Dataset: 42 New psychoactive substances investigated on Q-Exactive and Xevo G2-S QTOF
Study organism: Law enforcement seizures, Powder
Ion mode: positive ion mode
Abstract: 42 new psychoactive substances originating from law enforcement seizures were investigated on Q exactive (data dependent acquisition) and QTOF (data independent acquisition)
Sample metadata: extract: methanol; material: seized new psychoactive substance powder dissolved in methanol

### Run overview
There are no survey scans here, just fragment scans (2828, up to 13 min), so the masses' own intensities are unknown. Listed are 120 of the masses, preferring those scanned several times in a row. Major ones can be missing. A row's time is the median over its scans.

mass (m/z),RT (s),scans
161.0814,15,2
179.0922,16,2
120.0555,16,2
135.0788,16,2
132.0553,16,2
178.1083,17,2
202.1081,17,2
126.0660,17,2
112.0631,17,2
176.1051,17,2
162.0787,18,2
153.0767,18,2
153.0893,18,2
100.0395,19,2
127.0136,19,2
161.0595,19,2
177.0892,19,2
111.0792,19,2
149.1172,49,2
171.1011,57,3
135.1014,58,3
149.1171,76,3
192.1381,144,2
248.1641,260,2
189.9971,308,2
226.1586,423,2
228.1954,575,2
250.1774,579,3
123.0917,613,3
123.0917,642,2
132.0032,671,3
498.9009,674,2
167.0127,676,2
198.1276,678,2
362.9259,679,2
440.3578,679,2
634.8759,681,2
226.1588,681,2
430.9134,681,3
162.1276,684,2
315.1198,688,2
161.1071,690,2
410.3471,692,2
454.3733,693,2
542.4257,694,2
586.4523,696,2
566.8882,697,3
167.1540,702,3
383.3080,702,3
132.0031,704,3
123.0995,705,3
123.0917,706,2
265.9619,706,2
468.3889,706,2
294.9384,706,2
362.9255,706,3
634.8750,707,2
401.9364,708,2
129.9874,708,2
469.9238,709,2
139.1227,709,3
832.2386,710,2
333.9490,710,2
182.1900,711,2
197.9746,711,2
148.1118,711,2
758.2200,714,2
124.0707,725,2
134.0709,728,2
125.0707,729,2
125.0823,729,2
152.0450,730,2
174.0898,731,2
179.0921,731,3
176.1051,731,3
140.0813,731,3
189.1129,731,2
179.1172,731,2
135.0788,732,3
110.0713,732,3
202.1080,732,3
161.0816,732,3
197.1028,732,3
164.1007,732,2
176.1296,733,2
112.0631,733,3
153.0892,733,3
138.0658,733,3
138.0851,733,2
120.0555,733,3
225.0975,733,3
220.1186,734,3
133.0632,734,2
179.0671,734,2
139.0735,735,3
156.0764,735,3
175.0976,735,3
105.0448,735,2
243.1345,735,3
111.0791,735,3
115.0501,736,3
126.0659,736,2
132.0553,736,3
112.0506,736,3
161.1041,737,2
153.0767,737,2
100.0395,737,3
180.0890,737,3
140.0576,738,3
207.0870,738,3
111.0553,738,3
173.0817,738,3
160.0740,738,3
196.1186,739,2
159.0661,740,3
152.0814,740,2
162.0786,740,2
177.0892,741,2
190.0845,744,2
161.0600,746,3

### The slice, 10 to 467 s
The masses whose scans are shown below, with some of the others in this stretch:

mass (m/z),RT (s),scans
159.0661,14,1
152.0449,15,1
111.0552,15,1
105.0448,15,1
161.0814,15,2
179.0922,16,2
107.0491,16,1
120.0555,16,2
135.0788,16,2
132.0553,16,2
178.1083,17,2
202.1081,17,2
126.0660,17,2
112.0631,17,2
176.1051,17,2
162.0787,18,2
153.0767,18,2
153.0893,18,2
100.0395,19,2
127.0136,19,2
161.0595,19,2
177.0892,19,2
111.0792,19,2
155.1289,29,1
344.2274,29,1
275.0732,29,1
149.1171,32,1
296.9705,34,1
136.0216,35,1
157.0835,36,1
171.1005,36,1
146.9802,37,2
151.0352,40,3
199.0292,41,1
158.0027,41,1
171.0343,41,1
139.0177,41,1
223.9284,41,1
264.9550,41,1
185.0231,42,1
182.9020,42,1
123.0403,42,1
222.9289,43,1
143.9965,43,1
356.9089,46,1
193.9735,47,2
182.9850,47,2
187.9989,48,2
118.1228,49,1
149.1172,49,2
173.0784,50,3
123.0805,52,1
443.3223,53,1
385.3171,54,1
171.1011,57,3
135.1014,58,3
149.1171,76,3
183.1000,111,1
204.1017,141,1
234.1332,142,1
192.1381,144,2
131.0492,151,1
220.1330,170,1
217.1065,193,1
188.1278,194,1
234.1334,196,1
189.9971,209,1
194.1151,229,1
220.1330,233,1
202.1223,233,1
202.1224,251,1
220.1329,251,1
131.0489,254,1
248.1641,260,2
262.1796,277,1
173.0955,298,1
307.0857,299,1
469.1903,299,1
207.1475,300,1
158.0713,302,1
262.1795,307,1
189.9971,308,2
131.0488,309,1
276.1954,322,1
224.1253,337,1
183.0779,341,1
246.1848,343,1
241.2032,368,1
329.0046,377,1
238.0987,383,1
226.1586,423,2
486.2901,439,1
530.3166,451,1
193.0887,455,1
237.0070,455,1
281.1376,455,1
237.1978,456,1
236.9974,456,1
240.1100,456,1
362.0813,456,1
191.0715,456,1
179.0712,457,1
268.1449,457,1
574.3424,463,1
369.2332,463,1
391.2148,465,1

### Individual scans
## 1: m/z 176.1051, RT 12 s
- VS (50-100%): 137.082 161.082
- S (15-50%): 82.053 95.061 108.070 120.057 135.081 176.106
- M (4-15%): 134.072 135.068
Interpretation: Ion formula C9H15NNaO+; adduct and structure open. This ion alone may not settle the call. Confidence 0.98.
Fragment ions:
  135.081 C9H11O+
  176.106 precursor

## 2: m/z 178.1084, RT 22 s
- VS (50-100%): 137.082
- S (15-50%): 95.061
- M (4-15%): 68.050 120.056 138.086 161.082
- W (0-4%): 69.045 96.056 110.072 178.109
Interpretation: Ion formula C8H12N5+; adduct and structure open. Confidence 1.00.
Fragment ions:
  68.050 C4H6N+
  95.061 C5H7N2+ (C3H5N3 lost)
  120.056 C6H6N3+ (C2H6N2 lost)
  137.082 C6H9N4+ (C2H3N lost)
  161.082 C8H9N4+ (NH3 lost)

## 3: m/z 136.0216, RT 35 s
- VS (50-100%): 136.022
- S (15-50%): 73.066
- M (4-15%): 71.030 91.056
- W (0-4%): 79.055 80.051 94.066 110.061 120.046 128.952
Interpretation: Tentative composition C7H6NS+. This spectrum alone may not be enough to confirm it.

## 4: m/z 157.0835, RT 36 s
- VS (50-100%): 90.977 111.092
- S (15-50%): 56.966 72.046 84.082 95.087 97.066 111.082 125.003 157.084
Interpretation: Small ions: 111.092 C6H11N2+. No confident formula. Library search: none.

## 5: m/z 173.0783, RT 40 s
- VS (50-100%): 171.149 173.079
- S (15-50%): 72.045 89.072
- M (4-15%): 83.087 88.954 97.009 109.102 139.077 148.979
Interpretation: Tentative composition C6H14NaO4+. This spectrum alone may not be enough to confirm it. Much of the strong signal is not assigned to this ion.

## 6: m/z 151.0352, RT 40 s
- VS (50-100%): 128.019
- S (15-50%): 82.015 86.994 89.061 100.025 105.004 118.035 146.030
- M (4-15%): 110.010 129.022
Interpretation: Likely magnesium adduct ion: MgC5H7N2O2+. Confidence 0.79.

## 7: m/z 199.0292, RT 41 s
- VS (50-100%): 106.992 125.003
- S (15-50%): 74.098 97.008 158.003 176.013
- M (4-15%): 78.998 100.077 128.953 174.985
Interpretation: No confident formula. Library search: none.

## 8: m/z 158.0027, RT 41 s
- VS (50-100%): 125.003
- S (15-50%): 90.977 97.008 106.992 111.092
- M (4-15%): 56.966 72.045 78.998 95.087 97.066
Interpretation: No confident formula. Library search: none.

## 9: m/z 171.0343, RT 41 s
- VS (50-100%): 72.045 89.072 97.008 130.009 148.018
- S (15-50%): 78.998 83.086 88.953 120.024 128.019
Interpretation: No confident formula. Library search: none.

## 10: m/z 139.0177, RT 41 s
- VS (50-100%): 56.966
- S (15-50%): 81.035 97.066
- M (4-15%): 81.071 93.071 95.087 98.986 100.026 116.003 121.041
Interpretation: Likely calcium adduct ion: CaC4H7N2O+. Confidence 0.79.

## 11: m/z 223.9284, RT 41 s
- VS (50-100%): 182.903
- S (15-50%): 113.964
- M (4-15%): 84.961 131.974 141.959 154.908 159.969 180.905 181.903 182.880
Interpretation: Likely inorganic or metal-containing ion. Confidence 0.80.

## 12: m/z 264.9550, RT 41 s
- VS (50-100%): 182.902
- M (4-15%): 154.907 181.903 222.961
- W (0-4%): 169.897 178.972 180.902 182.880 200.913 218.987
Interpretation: Likely inorganic or metal-containing ion. Confidence 0.80.

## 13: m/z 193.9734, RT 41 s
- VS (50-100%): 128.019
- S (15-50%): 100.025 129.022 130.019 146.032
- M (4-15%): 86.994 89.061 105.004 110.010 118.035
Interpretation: No confident formula. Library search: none.

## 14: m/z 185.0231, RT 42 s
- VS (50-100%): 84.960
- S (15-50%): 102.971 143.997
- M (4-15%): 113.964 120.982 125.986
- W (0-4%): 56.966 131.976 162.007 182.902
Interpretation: Likely calcium adduct ion: CaC6H8N3Na+. Confidence 0.73.

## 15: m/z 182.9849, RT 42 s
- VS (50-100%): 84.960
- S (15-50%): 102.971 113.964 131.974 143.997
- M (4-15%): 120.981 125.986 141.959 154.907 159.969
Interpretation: Likely inorganic or metal-containing ion. Confidence 0.80.

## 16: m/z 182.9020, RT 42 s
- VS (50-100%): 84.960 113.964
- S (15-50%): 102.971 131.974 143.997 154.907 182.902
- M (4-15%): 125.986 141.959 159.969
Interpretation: Likely inorganic or metal-containing ion. Confidence 0.80.

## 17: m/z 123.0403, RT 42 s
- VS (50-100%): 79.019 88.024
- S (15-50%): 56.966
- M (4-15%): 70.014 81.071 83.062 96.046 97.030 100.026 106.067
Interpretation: No confident formula. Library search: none.

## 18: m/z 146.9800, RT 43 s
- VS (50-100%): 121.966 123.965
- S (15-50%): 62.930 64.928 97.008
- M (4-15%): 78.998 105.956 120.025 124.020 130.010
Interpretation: Likely inorganic or metal-containing ion. A better scan would help confirm this. Confidence 0.78.

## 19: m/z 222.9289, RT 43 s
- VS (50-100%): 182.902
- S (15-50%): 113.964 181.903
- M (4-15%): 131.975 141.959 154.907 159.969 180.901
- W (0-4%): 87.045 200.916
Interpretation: Likely inorganic or metal-containing ion. Confidence 0.80.

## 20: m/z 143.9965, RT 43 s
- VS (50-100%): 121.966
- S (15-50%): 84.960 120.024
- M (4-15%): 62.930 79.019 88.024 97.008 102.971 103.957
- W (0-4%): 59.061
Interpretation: Likely inorganic or metal-containing ion. A better scan would help confirm this. Confidence 0.76.

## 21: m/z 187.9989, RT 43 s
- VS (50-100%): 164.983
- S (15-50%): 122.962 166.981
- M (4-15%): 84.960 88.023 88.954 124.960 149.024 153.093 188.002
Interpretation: Likely inorganic or metal-containing ion. Confidence 0.80.

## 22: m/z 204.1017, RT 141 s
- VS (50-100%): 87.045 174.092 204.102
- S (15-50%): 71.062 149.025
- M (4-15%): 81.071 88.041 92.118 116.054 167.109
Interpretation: Ion formula C12H14NO2+; adduct and structure open. Confidence 0.94.
Fragment ions:
  81.071 C6H9+
  87.045 C4H7O2+
  88.041 C3H6NO2+
  174.092 C11H12NO+ (CH2O lost)
  204.102 precursor
Ranked candidates for C12H15NO3 [M+H-H2O]+:
  hydrocotarnine, COc1c2c(cc3c1OCO3)CCN(C)C2 (20%)
  other (80%)

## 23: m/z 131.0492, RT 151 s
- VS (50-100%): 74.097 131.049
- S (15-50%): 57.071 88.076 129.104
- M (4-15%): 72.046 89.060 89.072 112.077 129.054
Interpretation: Small ions: 57.071 C4H9+. No confident formula. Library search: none.

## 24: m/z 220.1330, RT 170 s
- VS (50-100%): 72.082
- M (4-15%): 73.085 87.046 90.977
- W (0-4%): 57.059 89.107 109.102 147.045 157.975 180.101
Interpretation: C13H18NO2+; most likely C13H17NO2 as [M+H]+. No structure assigned. Confidence 0.77.
Fragment ions:
  72.082 C4H10N+
  87.046 C4H7O2+
Ranked candidates for C13H17NO2 [M+H]+:
  1-(dimethylamino)ethyl 3-phenylprop-2-enoate, CC(OC(=O)C=Cc1ccccc1)N(C)C (7%)
  CC(C)(N)COC(=O)C=Cc1ccccc1 (in silico) (7%)
  other (86%)

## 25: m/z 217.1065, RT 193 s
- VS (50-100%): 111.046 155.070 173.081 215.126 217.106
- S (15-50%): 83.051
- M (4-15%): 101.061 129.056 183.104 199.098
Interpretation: Tentatively Lactone G (AA-DEG), O=C1CCCCC(=O)OCCOCCO1 or a related isomer (C10H16O5, [M+H]+). Confidence 0.59.
Fragment ions:
  83.051 C5H7O+
  101.061 C5H9O2+
  111.046 C6H7O2+
  129.056 C6H9O3+ (C4H8O2 lost)
  155.070 C8H11O3+ (C2H6O2 lost)
  173.081 C8H13O4+ (C2H4O lost)
  199.098 C10H15O4+ (H2O lost)
  217.106 precursor
Ranked candidates:
  Lactone G (AA-DEG), O=C1CCCCC(=O)OCCOCCO1 as [M+H]+ (42%)
  bis(2-hydroxyethyl) hexanedioate, O=C(CCCCC(=O)OCCO)OCCO as [M+H-H2O]+ (12%)
  6-[2-(2-hydroxyethoxy)ethoxy]-6-oxohexanoic acid, O=C(O)CCCCC(=O)OCCOCCO as [M+H-H2O]+ (4%)
  other (42%)

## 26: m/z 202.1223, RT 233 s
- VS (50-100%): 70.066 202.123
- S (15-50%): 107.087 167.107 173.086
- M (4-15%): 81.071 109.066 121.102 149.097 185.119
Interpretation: Tentative composition C13H16NO+. Confidence 0.67.
Fragment ions:
  70.066 C4H8N+
  81.071 C6H9+
  107.087 C8H11+ (C5H5NO lost)
  109.066 C7H9O+ (C6H7N lost)
  121.102 C9H13+ (C4H3NO lost)
  149.097 C10H13O+ (C3H3N lost)
  202.123 precursor
Ranked candidates for C13H17NO2 [M+H-H2O]+:
  Pethidinic acid, CN1CCC(C(=O)O)(c2ccccc2)CC1 (27%)
  other (73%)

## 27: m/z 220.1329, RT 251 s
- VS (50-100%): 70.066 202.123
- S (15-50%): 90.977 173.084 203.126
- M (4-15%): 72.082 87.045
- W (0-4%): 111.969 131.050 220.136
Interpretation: C13H18NO2+; most likely C13H17NO2 as [M+H]+. No structure assigned. Confidence 0.79.
Fragment ions:
  70.066 C4H8N+
  72.082 C4H10N+
  87.045 C4H7O2+
  202.123 C13H16NO+ (H2O lost)
  220.136 precursor

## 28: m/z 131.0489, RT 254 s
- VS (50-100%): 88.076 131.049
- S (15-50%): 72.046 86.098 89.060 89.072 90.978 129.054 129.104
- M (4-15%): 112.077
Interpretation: No confident formula. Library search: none.

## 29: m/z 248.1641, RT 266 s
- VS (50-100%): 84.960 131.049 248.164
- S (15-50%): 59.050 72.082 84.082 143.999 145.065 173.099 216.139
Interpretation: C15H22NO2+; most likely C15H21NO2 as [M+H]+. No structure assigned. Confidence 0.79.
Fragment ions:
  59.050 C3H7O+
  72.082 C4H10N+
  84.082 C5H10N+
  131.049 C9H7O+
  145.065 C10H9O+
  216.139 C14H18NO+ (CH4O lost)
  248.164 precursor

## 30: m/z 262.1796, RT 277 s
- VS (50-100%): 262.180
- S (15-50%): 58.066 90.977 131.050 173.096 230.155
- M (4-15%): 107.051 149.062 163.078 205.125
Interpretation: Losses from the precursor: CH4O to 230.155. Small ions: 107.051 C7H7O+, 58.066 C3H8N+. No confident formula. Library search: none.

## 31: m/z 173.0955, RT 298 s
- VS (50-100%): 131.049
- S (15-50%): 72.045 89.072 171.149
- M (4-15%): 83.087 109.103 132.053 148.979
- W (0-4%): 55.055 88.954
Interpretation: Losses from the precursor: C3H6 to 131.049. Small ions: 89.072 C3H9N2O+. No confident formula. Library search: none.

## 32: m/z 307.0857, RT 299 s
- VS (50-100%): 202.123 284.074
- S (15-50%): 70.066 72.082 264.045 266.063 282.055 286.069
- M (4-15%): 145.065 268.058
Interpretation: Small ions: 72.082 C4H10N+, 70.066 C4H8N+. Possible markers: 70.066 (proline immonium). No confident formula. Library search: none.

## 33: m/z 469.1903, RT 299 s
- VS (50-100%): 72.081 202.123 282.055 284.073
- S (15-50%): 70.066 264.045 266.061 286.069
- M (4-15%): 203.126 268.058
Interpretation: Small ions: 72.081 C4H10N+, 70.066 C4H8N+. Possible markers: 70.066 (proline immonium). No confident formula. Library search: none.

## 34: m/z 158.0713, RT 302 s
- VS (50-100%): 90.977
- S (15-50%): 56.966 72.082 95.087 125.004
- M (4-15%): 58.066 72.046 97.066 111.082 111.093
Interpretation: Small ions: 97.066 C6H9O+, 95.087 C7H11+. No confident formula. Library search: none.

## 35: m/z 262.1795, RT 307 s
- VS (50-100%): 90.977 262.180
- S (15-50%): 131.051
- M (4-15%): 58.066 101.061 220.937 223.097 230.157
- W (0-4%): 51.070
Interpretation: Likely inorganic or metal-containing ion. Confidence 0.80.

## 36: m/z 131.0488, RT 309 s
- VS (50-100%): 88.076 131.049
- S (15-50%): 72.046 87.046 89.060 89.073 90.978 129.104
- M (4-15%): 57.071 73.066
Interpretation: Small ions: 57.071 C4H9+. No confident formula. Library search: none.

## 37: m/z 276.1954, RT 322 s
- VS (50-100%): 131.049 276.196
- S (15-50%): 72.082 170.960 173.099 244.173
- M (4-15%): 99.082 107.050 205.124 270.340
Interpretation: Tentative composition C17H26NO2+. Confidence 0.55.
Fragment ions:
  72.082 C4H10N+
  99.082 C6H11O+
  107.050 C7H7O+
  131.049 C9H7O+
  205.124 C13H17O2+ (C4H9N lost)
  276.196 precursor
Ranked candidates for C17H25NO2 [M+H]+:
  N-(5-hydroxypentyl)-3-(4-propan-2-ylphenyl)prop-2-enamide, CC(C)c1ccc(C=CC(=O)NCCCCCO)cc1 (15%)
  other (85%)

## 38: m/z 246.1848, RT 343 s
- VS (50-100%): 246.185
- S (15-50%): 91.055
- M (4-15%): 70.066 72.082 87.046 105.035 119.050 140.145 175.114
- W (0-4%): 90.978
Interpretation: Ion formula C16H24NO+; adduct and structure open. Confidence 1.00. Likely class: Organooxygen compounds.
Fragment ions:
  70.066 C4H8N+
  72.082 C4H10N+
  91.055 C7H7+
  105.035 C7H5O+
  119.050 C8H7O+
  140.145 C9H18N+
  175.114 C12H15O+ (C4H9N lost)
  246.185 precursor

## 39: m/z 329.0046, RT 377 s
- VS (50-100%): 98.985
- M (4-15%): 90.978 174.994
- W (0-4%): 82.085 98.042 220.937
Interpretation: Likely inorganic or metal-containing ion. Confidence 0.80.

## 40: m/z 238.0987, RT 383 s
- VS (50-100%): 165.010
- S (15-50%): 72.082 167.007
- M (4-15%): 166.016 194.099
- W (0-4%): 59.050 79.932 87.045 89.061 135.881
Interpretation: C13H17ClNO+; most likely C13H16ClNO as [M+H]+. No structure assigned. Confidence 0.86. Likely class: Organooxygen compounds. A better scan would help confirm this.
Fragment ions:
  72.082 C4H10N+
  165.010 C9H6ClO+ (C4H11N lost)
Ranked candidates for C13H16ClNO [M+H]+:
  1-(4-chlorophenyl)-2-pyrrolidin-1-ylpropan-1-one, CC(C(=O)c1ccc(Cl)cc1)N1CCCC1 (45%)
  1-(3-chlorophenyl)-2-pyrrolidin-1-ylpropan-1-one, CC(C(=O)c1cccc(Cl)c1)N1CCCC1 (6%)
  other (49%)

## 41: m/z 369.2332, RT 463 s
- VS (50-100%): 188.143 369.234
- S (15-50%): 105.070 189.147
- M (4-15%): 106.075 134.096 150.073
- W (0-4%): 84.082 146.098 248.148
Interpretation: C23H30FN2O+; most likely C23H29FN2O as [M+H]+. No structure assigned. Confidence 0.96.
Fragment ions:
  134.096 C9H12N+
  150.073 C9H9FN+
  188.143 C13H18N+
  369.234 precursor

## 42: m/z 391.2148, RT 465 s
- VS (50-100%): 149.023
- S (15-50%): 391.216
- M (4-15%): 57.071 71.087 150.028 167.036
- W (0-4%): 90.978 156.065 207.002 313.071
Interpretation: Elutes with scan 41, and the two masses fit one molecule, C23H29FN2O, as [M+H]+ there and [M+Na]+ here. Going by this scan only: Small ions: 71.087 C5H11+, 57.071 C4H9+. No confident formula. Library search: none.

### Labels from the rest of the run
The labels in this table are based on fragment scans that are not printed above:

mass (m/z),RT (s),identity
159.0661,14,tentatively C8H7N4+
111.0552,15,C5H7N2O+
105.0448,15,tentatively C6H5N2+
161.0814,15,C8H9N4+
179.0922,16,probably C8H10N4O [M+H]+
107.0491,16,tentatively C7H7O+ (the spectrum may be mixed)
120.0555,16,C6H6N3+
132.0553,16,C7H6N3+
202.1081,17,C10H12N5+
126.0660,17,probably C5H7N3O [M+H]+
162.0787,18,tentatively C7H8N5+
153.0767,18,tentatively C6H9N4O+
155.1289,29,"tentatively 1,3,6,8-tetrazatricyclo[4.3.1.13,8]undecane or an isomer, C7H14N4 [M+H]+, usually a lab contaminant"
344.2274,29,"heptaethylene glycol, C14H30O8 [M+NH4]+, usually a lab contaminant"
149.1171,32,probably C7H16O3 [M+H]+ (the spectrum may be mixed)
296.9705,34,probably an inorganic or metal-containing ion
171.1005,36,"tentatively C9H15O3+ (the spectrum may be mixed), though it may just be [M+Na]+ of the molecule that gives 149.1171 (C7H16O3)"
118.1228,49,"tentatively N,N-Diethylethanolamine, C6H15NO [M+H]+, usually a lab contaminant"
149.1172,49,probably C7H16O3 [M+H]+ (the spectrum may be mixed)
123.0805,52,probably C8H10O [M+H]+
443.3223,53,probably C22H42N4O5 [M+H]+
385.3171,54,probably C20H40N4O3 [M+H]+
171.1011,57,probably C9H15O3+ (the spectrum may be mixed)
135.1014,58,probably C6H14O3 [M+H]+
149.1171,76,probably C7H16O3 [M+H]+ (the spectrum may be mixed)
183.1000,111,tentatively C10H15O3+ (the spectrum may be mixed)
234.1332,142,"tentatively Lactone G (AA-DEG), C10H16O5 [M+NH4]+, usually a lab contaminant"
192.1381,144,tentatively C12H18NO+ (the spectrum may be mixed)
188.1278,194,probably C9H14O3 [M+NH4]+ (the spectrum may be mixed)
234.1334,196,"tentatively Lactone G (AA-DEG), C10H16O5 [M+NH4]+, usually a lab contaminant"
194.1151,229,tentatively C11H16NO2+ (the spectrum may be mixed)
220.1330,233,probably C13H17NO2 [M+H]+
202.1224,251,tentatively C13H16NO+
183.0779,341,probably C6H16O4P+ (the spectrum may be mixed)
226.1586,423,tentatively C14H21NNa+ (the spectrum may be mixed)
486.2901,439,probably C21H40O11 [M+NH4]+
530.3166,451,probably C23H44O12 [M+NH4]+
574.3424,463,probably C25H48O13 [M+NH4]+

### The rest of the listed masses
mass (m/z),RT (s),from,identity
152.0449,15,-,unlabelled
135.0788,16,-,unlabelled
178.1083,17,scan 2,C8H12N5+
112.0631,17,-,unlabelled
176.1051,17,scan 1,probably C9H15NNaO+
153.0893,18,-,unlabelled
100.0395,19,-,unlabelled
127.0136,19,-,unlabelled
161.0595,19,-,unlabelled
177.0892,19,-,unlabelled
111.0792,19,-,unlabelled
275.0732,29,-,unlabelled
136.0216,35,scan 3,tentatively C7H6NS+
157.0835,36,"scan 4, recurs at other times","unlabelled (perhaps background, or a peak's tail)"
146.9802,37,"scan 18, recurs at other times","probably an inorganic or metal-containing ion (perhaps background, or a peak's tail)"
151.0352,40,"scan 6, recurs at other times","probably a magnesium adduct ion (perhaps background, or a peak's tail)"
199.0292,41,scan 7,unlabelled
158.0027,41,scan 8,unlabelled
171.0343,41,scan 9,unlabelled
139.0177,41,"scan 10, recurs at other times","probably a calcium adduct ion (perhaps background, or a peak's tail)"
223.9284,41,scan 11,probably an inorganic or metal-containing ion
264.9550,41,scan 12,probably an inorganic or metal-containing ion
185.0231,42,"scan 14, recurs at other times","probably a calcium adduct ion (perhaps background, or a peak's tail)"
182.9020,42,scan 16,probably an inorganic or metal-containing ion
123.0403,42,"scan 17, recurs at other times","unlabelled (perhaps background, or a peak's tail)"
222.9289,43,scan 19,probably an inorganic or metal-containing ion
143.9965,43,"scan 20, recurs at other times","probably an inorganic or metal-containing ion (perhaps background, or a peak's tail)"
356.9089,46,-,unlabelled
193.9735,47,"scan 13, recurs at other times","unlabelled (perhaps background, or a peak's tail)"
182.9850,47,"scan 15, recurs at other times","probably an inorganic or metal-containing ion (perhaps background, or a peak's tail)"
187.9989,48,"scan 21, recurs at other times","probably an inorganic or metal-containing ion (perhaps background, or a peak's tail)"
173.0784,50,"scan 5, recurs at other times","tentatively C6H14NaO4+ (the spectrum may be mixed) (perhaps background, or a peak's tail)"
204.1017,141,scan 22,C12H14NO2+
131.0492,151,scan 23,unlabelled
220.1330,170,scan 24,probably C13H17NO2 [M+H]+
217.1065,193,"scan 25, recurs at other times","tentatively Lactone G (AA-DEG) or an isomer, C10H16O5 [M+H]+, usually a lab contaminant (perhaps background, or a peak's tail)"
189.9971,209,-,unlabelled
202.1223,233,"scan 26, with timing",probably [M+H-H2O]+ of the molecule that gives 220.1330 (C13H17NO2)
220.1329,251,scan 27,probably C13H17NO2 [M+H]+
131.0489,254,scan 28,unlabelled
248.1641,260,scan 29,probably C15H21NO2 [M+H]+
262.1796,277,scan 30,unlabelled
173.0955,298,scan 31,unlabelled
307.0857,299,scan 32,unlabelled
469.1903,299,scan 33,unlabelled
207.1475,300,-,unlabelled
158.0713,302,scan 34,unlabelled
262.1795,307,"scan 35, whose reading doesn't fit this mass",unlabelled
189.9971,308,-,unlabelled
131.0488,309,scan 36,unlabelled
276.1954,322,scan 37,tentatively C17H26NO2+
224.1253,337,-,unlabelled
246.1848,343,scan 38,C16H24NO+
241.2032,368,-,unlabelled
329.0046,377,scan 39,probably an inorganic or metal-containing ion
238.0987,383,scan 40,probably C13H16ClNO [M+H]+
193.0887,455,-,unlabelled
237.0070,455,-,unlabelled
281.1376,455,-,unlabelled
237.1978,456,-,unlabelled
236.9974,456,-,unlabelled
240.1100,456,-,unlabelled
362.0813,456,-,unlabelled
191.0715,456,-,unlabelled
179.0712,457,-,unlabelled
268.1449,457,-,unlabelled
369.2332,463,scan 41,probably C23H29FN2O [M+H]+
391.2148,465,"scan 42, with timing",probably [M+Na]+ of the molecule that gives 369.2332 (C23H29FN2O)

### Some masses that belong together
- At 233 s, 2 masses probably come from one molecule, C13H17NO2: 220.1330 [M+H]+ and 202.1223 [M+H-H2O]+.
- At 463 s, 2 masses probably come from one molecule, C23H29FN2O: 369.2332 [M+H]+ and 391.2148 [M+Na]+.